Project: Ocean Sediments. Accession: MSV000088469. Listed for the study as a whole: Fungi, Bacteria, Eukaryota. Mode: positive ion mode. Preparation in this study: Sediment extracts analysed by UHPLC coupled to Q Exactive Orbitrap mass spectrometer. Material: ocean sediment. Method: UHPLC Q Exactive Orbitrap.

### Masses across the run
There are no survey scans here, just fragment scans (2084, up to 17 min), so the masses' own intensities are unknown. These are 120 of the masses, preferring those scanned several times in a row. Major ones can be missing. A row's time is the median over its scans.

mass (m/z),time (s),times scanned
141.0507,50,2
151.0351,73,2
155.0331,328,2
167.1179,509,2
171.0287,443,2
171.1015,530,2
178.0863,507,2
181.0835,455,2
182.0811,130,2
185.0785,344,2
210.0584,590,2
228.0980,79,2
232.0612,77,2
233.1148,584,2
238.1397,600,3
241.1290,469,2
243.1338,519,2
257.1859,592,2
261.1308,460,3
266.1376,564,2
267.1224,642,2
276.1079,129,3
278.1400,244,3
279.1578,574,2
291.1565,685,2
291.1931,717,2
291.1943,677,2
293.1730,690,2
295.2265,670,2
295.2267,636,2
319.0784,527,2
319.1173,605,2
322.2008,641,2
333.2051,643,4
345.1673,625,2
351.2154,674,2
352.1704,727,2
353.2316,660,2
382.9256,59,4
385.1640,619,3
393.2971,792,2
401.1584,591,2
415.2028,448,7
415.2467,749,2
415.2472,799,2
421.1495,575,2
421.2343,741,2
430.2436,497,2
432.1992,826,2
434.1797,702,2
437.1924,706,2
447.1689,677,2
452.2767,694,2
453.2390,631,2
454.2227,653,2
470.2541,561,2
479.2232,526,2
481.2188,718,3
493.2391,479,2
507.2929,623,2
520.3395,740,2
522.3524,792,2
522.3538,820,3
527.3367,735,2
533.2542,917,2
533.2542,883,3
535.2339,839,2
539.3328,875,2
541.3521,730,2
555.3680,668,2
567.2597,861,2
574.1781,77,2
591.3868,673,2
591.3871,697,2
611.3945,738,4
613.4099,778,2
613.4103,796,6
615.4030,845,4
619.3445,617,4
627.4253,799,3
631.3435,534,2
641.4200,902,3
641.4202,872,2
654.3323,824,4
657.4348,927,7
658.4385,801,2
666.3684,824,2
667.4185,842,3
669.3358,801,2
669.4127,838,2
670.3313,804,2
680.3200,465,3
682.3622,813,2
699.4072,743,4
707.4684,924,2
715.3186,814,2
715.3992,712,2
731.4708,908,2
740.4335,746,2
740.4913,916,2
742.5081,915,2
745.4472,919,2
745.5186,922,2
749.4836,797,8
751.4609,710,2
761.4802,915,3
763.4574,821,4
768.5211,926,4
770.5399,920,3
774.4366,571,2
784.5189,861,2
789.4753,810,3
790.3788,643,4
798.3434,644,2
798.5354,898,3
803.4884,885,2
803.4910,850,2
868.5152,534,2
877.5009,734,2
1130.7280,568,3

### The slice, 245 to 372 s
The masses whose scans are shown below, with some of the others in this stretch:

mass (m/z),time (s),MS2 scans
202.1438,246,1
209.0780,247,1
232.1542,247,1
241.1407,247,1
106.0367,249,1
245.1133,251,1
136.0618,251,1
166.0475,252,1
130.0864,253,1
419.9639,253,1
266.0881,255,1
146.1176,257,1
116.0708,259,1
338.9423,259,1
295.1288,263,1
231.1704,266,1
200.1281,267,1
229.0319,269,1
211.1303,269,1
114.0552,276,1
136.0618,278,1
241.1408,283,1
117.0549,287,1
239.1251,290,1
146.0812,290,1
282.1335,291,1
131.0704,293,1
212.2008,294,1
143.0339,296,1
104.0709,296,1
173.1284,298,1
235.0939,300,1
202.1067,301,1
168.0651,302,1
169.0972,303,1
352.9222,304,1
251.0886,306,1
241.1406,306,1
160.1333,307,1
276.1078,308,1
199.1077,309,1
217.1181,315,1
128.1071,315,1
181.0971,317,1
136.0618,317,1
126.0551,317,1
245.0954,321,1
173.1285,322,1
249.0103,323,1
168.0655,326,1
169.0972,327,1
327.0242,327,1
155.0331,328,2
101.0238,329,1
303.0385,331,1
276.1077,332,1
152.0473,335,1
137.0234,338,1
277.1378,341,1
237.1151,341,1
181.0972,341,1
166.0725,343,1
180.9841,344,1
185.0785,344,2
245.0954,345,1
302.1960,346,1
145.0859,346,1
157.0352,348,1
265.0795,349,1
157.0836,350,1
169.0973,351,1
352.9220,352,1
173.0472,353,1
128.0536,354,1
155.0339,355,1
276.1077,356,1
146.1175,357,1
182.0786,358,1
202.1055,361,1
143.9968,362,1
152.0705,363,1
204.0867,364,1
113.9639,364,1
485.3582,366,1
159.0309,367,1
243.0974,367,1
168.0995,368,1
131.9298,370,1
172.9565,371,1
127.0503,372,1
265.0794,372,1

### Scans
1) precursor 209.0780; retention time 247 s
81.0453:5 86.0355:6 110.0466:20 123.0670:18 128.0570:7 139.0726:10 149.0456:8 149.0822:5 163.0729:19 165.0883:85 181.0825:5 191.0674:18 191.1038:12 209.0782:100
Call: Ion formula probably C7H9N6O2+.
Assigned peaks:
- 81.0453 C4H5N2+ (loss of C3H4N4O2)
- 123.0670 C5H7N4+ (loss of C2H2N2O2)
- 149.0456 C6H5N4O+ (loss of CH4N2O)
- 163.0729 C6H7N6+ (loss of CH2O2)
- 165.0883 C6H9N6+ (loss of CO2)
- 191.0674 C7H7N6O+ (loss of H2O)
- 209.0782 C7H9N6O2+ (precursor)

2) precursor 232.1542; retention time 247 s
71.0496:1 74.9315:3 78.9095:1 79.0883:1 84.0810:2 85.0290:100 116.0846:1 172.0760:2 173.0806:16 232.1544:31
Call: The ion is C11H22NO4+. Likely class: Fatty Acyls.
Assigned peaks:
- 85.0290 C4H5O2+ (loss of C7H17NO2)
- 173.0806 C8H13O4+ (loss of C3H9N)
- 232.1544 C11H22NO4+ (precursor)

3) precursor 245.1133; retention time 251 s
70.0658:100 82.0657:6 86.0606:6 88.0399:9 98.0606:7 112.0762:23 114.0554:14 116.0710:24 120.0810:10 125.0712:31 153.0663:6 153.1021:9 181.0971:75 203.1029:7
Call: C10H17N2O5+; most likely C10H16N2O5 as [M+H]+. No structure assigned. Likely class: Carboxylic acids and derivatives.
Structure candidates for C10H16N2O5 [M+H]+, most likely first:
- CC(=O)N1CCCC1C(=O)NC(CO)C(=O)O (in silico) (0.09)
- Prolylglutamic acid, O=C(O)CCC(NC(=O)C1CCCN1)C(=O)O (0.03)
- not listed (0.88)
Assigned peaks:
- 70.0658 C4H8N+ (loss of C6H9NO5)
- 82.0657 C5H8N+ (loss of C5H9NO5)
- 86.0606 C4H8NO+ (loss of C6H9NO4)
- 88.0399 C3H6NO2+ (loss of C7H11NO3)
- 98.0606 C5H8NO+ (loss of C5H9NO4)
- 112.0762 C6H10NO+ (loss of C4H7NO4)
- 114.0554 C5H8NO2+ (loss of C5H9NO3)
- 116.0710 C5H10NO2+ (loss of C5H7NO3)
- 120.0810 C8H10N+ (loss of C2H7NO5)
- 125.0712 C6H9N2O+ (loss of C4H8O4)
- 153.0663 C7H9N2O2+ (loss of C3H8O3)
- 153.1021 C8H13N2O+ (loss of C2H4O4)
- 181.0971 C9H13N2O2+ (loss of CH2O2 + H2O)
- 203.1029 C8H15N2O4+ (loss of C2H2O)

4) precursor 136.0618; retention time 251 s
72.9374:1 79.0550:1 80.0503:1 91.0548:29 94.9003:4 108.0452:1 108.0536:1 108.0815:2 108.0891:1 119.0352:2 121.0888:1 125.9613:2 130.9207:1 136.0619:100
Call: The ion is C5H6N5+.

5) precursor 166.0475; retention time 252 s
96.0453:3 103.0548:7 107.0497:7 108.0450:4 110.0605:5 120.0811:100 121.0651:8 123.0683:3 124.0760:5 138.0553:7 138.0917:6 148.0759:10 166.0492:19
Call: Ion formula probably C8H8NO3+.

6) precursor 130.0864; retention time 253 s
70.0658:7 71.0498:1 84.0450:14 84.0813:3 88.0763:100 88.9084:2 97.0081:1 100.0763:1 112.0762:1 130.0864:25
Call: C6H12NO2+; most likely C6H11NO2 as [M+H]+. No structure assigned.
Assigned peaks:
- 70.0658 C4H8N+ (loss of C2H4O2)
- 84.0450 C4H6NO+ (loss of C2H6O)
- 88.0763 C4H10NO+ (loss of C2H2O)
- 130.0864 C6H12NO2+ (precursor)

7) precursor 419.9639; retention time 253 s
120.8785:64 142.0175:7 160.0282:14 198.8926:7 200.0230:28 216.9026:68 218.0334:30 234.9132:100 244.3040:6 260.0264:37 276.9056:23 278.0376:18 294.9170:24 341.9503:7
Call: Likely inorganic or metal-containing ion.

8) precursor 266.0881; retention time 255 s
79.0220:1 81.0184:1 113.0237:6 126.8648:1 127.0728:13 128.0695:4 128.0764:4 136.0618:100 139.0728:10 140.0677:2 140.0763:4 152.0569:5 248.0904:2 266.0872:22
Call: C10H12N5O4+; most likely C10H11N5O4 as [M+H]+. No structure assigned.
Structure candidates for C10H11N5O4 [M+H]+, most likely first:
- 5'-dehydroadenosine, Nc1ncnc2c1ncn2C1OC(C=O)C(O)C1O (0.24)
- Adenosine dialdehyde, Nc1ncnc2c1ncn2C(C=O)OC(C=O)CO (0.13)
- 5-(6-aminopurin-9-yl)-3-hydroxyoxolane-2-carboxylic acid, Nc1ncnc2c1ncn2C1CC(O)C(C(=O)O)O1 (0.05)
- not listed (0.58)
Assigned peaks:
- 113.0237 C5H5O3+ (loss of C5H7N5O)
- 136.0618 C5H6N5+ (loss of C5H6O4)
- 152.0569 C5H6N5O+ (loss of C5H6O3)
- 266.0872 C10H12N5O4+ (precursor)

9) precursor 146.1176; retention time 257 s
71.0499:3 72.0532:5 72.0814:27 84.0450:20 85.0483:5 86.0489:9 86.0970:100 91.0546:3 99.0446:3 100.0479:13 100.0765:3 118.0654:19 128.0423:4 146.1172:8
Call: The ion is C7H16NO2+. Likely class: Carboxylic acids and derivatives.
Assigned peaks:
- 72.0814 C4H10N+ (loss of C3H6O2)
- 84.0450 C4H6NO+
- 86.0970 C5H12N+ (loss of C2H4O2)
- 146.1172 C7H16NO2+ (precursor)

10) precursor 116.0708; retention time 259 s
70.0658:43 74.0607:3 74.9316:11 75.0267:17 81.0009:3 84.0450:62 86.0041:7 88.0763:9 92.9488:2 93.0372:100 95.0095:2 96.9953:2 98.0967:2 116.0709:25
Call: C5H10NO2+; most likely C5H9NO2 as [M+H]+. No structure assigned.

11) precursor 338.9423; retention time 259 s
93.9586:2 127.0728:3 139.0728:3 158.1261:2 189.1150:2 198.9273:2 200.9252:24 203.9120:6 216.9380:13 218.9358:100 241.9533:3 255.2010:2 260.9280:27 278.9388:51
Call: Likely inorganic or metal-containing ion.

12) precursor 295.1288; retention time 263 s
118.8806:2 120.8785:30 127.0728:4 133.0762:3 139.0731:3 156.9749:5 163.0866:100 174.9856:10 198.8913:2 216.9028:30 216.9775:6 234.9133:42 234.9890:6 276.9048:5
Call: Ion formula probably C14H19N2O5+. Some main peaks are unassigned, so the spectrum may be mixed.

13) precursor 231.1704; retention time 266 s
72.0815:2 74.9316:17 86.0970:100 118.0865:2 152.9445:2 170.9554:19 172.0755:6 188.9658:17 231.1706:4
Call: Ion formula probably C11H23N2O3+. The call may need more than this one scan.
Assigned peaks:
- 86.0970 C5H12N+ (loss of C6H11NO3)
- 231.1706 C11H23N2O3+ (precursor)

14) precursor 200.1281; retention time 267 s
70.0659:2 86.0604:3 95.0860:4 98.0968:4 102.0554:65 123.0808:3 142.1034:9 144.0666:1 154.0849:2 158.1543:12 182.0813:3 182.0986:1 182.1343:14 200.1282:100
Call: Ion formula probably C10H18NO3+.
Assigned peaks:
- 86.0604 C4H8NO+ (loss of C6H10O2)
- 95.0860 C7H11+ (loss of C3H7NO3)
- 98.0968 C6H12N+ (loss of C4H6O3)
- 102.0554 C4H8NO2+ (loss of C6H10O)
- 123.0808 C8H11O+ (loss of C2H7NO2)
- 200.1282 C10H18NO3+ (precursor)

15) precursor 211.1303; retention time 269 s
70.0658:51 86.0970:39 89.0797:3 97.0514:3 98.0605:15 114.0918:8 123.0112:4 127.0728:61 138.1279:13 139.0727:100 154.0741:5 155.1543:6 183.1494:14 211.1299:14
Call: Small ions: 138.1279 C9H16N+. Formula: undetermined. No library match.

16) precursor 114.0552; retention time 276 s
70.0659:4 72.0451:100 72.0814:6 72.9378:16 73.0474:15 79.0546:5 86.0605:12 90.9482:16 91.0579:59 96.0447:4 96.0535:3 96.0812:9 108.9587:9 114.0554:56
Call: C5H8NO2+; most likely C5H7NO2 as [M+H]+. No structure assigned.
Assigned peaks:
- 70.0659 C4H8N+ (loss of CO2)
- 72.0451 C3H6NO+ (loss of C2H2O)
- 86.0605 C4H8NO+ (loss of CO)
- 96.0447 C5H6NO+ (loss of H2O)
- 114.0554 C5H8NO2+ (precursor)

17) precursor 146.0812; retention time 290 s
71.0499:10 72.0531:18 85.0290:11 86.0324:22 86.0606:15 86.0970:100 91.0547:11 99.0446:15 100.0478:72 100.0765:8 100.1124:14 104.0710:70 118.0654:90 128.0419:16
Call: C6H12NO3+; most likely C6H11NO3 as [M+H]+. No structure assigned.

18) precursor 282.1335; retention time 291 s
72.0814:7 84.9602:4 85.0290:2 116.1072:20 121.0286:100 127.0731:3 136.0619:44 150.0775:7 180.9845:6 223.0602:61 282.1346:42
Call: C14H20NO5+; most likely C14H19NO5 as [M+H]+. No structure assigned.
Structure candidates for C14H19NO5 [M+H]+, most likely first:
- C[N+](C)(C)CC(CC(=O)[O-])OC(=O)c1ccc(O)cc1 (in silico) (0.11)
- not listed (0.89)
Assigned peaks:
- 72.0814 C4H10N+
- 116.1072 C6H14NO+ (loss of C8H6O4)
- 121.0286 C7H5O2+ (loss of C7H15NO3)
- 223.0602 C11H11O5+ (loss of C3H9N)
- 282.1346 C14H20NO5+ (precursor)

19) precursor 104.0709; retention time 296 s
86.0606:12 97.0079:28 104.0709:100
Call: The ion is C4H10NO2+. This scan alone may not settle the call.

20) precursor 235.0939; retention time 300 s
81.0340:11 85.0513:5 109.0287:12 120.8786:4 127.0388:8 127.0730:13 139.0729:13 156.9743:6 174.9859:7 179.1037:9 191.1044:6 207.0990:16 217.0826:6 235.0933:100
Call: Losses from the precursor: CO to 207.0990, CO2 to 191.1044. Small ions: 127.0388 C6H7O3+, 109.0287 C6H5O2+, 81.0340 C5H5O+. Formula: undetermined. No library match.

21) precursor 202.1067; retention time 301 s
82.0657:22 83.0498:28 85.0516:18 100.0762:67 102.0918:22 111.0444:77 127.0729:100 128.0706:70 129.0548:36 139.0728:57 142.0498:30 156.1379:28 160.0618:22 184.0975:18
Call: C9H16NO4+; most likely C9H15NO4 as [M+H]+. No structure assigned.
Assigned peaks:
- 82.0657 C5H8N+ (loss of C4H8O4)
- 83.0498 C5H7O+ (loss of C4H9NO3)
- 100.0762 C5H10NO+ (loss of C4H6O3)
- 102.0918 C5H12NO+ (loss of C4H4O3)
- 111.0444 C6H7O2+ (loss of C3H9NO2)
- 128.0706 C6H10NO2+ (loss of C3H6O2)
- 129.0548 C6H9O3+ (loss of C3H7NO)
- 142.0498 C6H8NO3+ (loss of C3H8O)
- 160.0618 C6H10NO4+ (loss of C3H6)
- 184.0975 C9H14NO3+ (loss of H2O)

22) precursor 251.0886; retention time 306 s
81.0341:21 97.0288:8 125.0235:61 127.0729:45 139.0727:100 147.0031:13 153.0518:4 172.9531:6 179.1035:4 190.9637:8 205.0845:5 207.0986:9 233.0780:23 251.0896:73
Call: Ion formula probably C9H11N6O3+.
Assigned peaks:
- 81.0341 C5H5O+ (loss of C4H6N6O2)
- 97.0288 C5H5O2+ (loss of C4H6N6O)
- 205.0845 C8H9N6O+ (loss of CH2O2)
- 207.0986 C8H11N6O+ (loss of CO2)
- 233.0780 C9H9N6O2+ (loss of H2O)
- 251.0896 C9H11N6O3+ (precursor)

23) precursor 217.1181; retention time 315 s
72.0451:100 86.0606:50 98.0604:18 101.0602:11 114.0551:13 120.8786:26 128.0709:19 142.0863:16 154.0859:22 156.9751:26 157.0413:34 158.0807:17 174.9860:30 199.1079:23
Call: C9H17N2O4+; most likely C9H16N2O4 as [M+H]+. No structure assigned. This scan alone may not settle the call.
Assigned peaks:
- 72.0451 C3H6NO+ (loss of C6H11NO3)
- 86.0606 C4H8NO+ (loss of C5H9NO3)
- 98.0604 C5H8NO+ (loss of C4H9NO3)
- 101.0602 C5H9O2+ (loss of C4H8N2O2)
- 114.0551 C5H8NO2+ (loss of C4H9NO2)
- 128.0709 C6H10NO2+ (loss of C3H7NO2)
- 142.0863 C7H12NO2+ (loss of C2H5NO2)
- 154.0859 C8H12NO2+ (loss of CH5NO2)
- 158.0807 C7H12NO3+ (loss of C2H5NO)
- 199.1079 C9H15N2O3+ (loss of H2O)

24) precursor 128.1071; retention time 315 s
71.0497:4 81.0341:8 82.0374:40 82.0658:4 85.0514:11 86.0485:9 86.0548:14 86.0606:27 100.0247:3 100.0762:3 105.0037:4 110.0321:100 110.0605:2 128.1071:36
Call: Ion formula probably C7H14NO+.

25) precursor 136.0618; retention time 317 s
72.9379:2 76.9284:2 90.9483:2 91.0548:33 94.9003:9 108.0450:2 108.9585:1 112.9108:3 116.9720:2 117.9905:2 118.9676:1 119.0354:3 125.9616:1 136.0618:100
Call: The ion is C5H6N5+.

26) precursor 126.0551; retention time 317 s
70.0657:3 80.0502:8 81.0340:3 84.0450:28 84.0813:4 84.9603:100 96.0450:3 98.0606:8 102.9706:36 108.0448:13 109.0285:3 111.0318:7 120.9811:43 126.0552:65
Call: C6H8NO2+; most likely C6H7NO2 as [M+H]+. No structure assigned. Some main peaks are unassigned, so the spectrum may be mixed.

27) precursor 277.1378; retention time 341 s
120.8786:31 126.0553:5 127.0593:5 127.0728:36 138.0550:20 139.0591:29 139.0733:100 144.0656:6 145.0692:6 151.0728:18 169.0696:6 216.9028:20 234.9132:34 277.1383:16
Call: The ion at 139.0733 would be the monomer if this is a proton-bound dimer. Small ions: 144.0656 C6H10NO3+. Formula: undetermined. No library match.

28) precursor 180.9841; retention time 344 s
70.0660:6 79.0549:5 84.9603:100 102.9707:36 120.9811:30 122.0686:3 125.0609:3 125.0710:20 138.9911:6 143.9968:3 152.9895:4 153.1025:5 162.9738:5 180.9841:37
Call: Probably not a sample metabolite as such: calcium adduct ion, CaC3H9O4S+.

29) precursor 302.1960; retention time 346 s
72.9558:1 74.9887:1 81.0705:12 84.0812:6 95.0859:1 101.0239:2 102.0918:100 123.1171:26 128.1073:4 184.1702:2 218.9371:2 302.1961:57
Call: Tentatively CC1(C)CC(OC(=O)CCC(=O)O)CC(C)(C)N1CCO (C15H27NO5, [M+H]+).
Structure candidates for C15H27NO5 [M+H]+, most likely first:
- CC1(C)CC(OC(=O)CCC(=O)O)CC(C)(C)N1CCO (0.65)
- CC1(C)CC(O)CC(C)(C)N1CCOC(=O)CCC(=O)O (0.05)
- CCON1C(C)(C)CC(OC(=O)CCC(=O)O)CC1(C)C (0.04)
- CC(O)N1C(C)(C)CC(OC(=O)CCC(=O)O)CC1(C)C (0.03)
- not listed (0.23)
Assigned peaks:
- 81.0705 C6H9+
- 84.0812 C5H10N+
- 102.0918 C5H12NO+
- 123.1171 C9H15+ (loss of C6H13NO5)
- 128.1073 C7H14NO+ (loss of C8H14O4)
- 302.1961 C15H28NO5+ (precursor)

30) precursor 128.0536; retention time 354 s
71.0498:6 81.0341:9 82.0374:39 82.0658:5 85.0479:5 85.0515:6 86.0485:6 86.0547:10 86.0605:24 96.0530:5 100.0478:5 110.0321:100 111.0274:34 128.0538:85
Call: The ion is C5H7N2O2+. The selected precursor is its M+1 isotope peak.

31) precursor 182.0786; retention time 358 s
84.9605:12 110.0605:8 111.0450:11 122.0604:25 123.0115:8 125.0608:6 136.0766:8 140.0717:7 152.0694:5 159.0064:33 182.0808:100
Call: Losses from the precursor: CH2O to 152.0694. Small ions: 110.0605 C6H8NO+. Formula: undetermined. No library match.

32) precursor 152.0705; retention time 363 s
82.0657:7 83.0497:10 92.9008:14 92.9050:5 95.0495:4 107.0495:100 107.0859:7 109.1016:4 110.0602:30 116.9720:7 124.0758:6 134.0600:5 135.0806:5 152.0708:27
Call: Tentatively 4-Hydroxyphenylacetamide, NC(=O)Cc1ccc(O)cc1 (C8H9NO2, [M+H]+).
Structure candidates for C8H9NO2 [M+H]+, most likely first:
- 4-Hydroxyphenylacetamide, NC(=O)Cc1ccc(O)cc1 (0.62)
- Acetaminophen, CC(=O)Nc1ccc(O)cc1 (0.08)
- not listed (0.30)
Assigned peaks:
- 82.0657 C5H8N+ (loss of C3H2O2)
- 83.0497 C5H7O+ (loss of C3H3NO)
- 107.0495 C7H7O+ (loss of CH3NO)
- 110.0602 C6H8NO+ (loss of C2H2O)
- 124.0758 C7H10NO+ (loss of CO)
- 134.0600 C8H8NO+ (loss of H2O)
- 152.0708 C8H10NO2+ (precursor)

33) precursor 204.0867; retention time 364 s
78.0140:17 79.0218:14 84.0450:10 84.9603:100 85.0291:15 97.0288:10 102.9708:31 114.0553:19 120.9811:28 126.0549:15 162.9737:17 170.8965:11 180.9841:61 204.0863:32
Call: The ion is C8H14NO5+. Some main peaks are unassigned, so the spectrum may be mixed.

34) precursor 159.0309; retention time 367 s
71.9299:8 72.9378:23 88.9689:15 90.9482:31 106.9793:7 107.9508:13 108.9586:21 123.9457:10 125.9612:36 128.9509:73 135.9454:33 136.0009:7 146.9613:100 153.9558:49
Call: Likely inorganic or metal-containing ion.

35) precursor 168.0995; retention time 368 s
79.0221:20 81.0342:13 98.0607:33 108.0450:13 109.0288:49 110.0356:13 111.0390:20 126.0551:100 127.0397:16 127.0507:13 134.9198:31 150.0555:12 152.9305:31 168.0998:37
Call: The ion is C7H15NNaO2+. Another ion of the same compound would help confirm this. Some main peaks are unassigned, so the spectrum may be mixed.

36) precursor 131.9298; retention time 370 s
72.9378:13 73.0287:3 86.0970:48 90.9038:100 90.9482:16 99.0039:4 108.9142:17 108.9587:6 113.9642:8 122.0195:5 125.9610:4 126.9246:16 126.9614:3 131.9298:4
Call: Likely inorganic or metal-containing ion.

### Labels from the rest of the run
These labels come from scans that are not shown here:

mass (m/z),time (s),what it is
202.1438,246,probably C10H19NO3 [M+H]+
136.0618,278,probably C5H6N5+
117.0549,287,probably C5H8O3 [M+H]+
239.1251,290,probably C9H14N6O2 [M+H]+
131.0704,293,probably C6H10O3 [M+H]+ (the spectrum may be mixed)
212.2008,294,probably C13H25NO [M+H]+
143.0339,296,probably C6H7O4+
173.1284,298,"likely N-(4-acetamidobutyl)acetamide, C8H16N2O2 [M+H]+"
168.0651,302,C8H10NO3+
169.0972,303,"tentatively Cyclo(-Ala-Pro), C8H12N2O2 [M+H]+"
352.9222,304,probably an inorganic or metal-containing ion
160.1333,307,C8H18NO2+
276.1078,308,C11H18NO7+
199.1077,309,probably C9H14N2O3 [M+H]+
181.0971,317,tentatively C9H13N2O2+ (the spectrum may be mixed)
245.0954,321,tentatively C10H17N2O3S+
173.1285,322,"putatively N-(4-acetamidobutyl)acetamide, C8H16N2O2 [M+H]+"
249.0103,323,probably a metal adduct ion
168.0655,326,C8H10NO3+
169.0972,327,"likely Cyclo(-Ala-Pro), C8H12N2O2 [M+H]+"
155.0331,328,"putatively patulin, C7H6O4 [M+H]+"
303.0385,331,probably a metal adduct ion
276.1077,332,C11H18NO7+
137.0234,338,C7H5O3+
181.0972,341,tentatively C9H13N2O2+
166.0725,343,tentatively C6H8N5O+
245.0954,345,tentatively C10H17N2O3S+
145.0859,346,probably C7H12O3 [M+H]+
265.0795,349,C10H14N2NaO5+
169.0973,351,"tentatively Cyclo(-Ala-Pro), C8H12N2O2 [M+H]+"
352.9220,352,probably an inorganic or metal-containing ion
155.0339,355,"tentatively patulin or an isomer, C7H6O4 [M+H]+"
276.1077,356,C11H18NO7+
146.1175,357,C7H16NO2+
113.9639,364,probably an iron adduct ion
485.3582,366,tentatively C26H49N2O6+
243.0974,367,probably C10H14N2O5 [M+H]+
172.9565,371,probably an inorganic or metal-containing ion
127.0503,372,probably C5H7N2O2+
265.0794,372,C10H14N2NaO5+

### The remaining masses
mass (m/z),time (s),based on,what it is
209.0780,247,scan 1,tentatively C7H9N6O2+
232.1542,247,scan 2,C11H22NO4+
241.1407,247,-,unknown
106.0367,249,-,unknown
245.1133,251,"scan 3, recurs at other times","probably C10H16N2O5 [M+H]+ (perhaps background, or a peak's tail)"
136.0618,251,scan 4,probably C5H6N5+
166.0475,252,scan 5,tentatively C8H8NO3+
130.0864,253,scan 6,probably C6H11NO2 [M+H]+
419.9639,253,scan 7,probably an inorganic or metal-containing ion
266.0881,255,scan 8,probably C10H11N5O4 [M+H]+
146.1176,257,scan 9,C7H16NO2+
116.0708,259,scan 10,probably C5H9NO2 [M+H]+
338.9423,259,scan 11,probably an inorganic or metal-containing ion
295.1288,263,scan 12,tentatively C14H19N2O5+ (the spectrum may be mixed)
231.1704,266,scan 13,tentatively C11H23N2O3+
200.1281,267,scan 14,tentatively C10H18NO3+
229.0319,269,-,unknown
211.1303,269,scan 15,unknown
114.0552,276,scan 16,probably C5H7NO2 [M+H]+
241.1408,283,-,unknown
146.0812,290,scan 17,probably C6H11NO3 [M+H]+
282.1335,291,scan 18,probably C14H19NO5 [M+H]+
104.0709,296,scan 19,probably C4H10NO2+
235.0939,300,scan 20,unknown
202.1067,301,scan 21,probably C9H15NO4 [M+H]+
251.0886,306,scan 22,tentatively C9H11N6O3+
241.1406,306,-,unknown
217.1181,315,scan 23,probably C9H16N2O4 [M+H]+
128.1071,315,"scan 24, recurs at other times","tentatively C7H14NO+ (perhaps background, or a peak's tail)"
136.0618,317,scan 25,probably C5H6N5+
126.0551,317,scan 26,probably C6H7NO2 [M+H]+ (the spectrum may be mixed)
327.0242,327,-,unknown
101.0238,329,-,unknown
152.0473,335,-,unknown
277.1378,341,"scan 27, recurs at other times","unknown (perhaps background, or a peak's tail)"
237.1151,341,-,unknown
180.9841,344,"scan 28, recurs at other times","probably a calcium adduct ion (perhaps background, or a peak's tail)"
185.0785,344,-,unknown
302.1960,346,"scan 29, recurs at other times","tentatively CC1(C)CC(OC(=O)CCC(=O)O)CC(C)(C)N1CCO, C15H27NO5 [M+H]+, usually a lab contaminant (perhaps background, or a peak's tail)"
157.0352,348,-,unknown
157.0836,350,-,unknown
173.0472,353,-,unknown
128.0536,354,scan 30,perhaps an isotope peak of C5H7N2O2+
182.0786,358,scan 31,unknown
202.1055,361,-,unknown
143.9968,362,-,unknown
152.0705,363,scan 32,"tentatively 4-Hydroxyphenylacetamide, C8H9NO2 [M+H]+"
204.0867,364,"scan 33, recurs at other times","probably C8H14NO5+ (the spectrum may be mixed) (perhaps background, or a peak's tail)"
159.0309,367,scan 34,probably an inorganic or metal-containing ion
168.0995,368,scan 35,probably C7H15NNaO2+ (the spectrum may be mixed)
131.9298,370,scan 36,probably an inorganic or metal-containing ion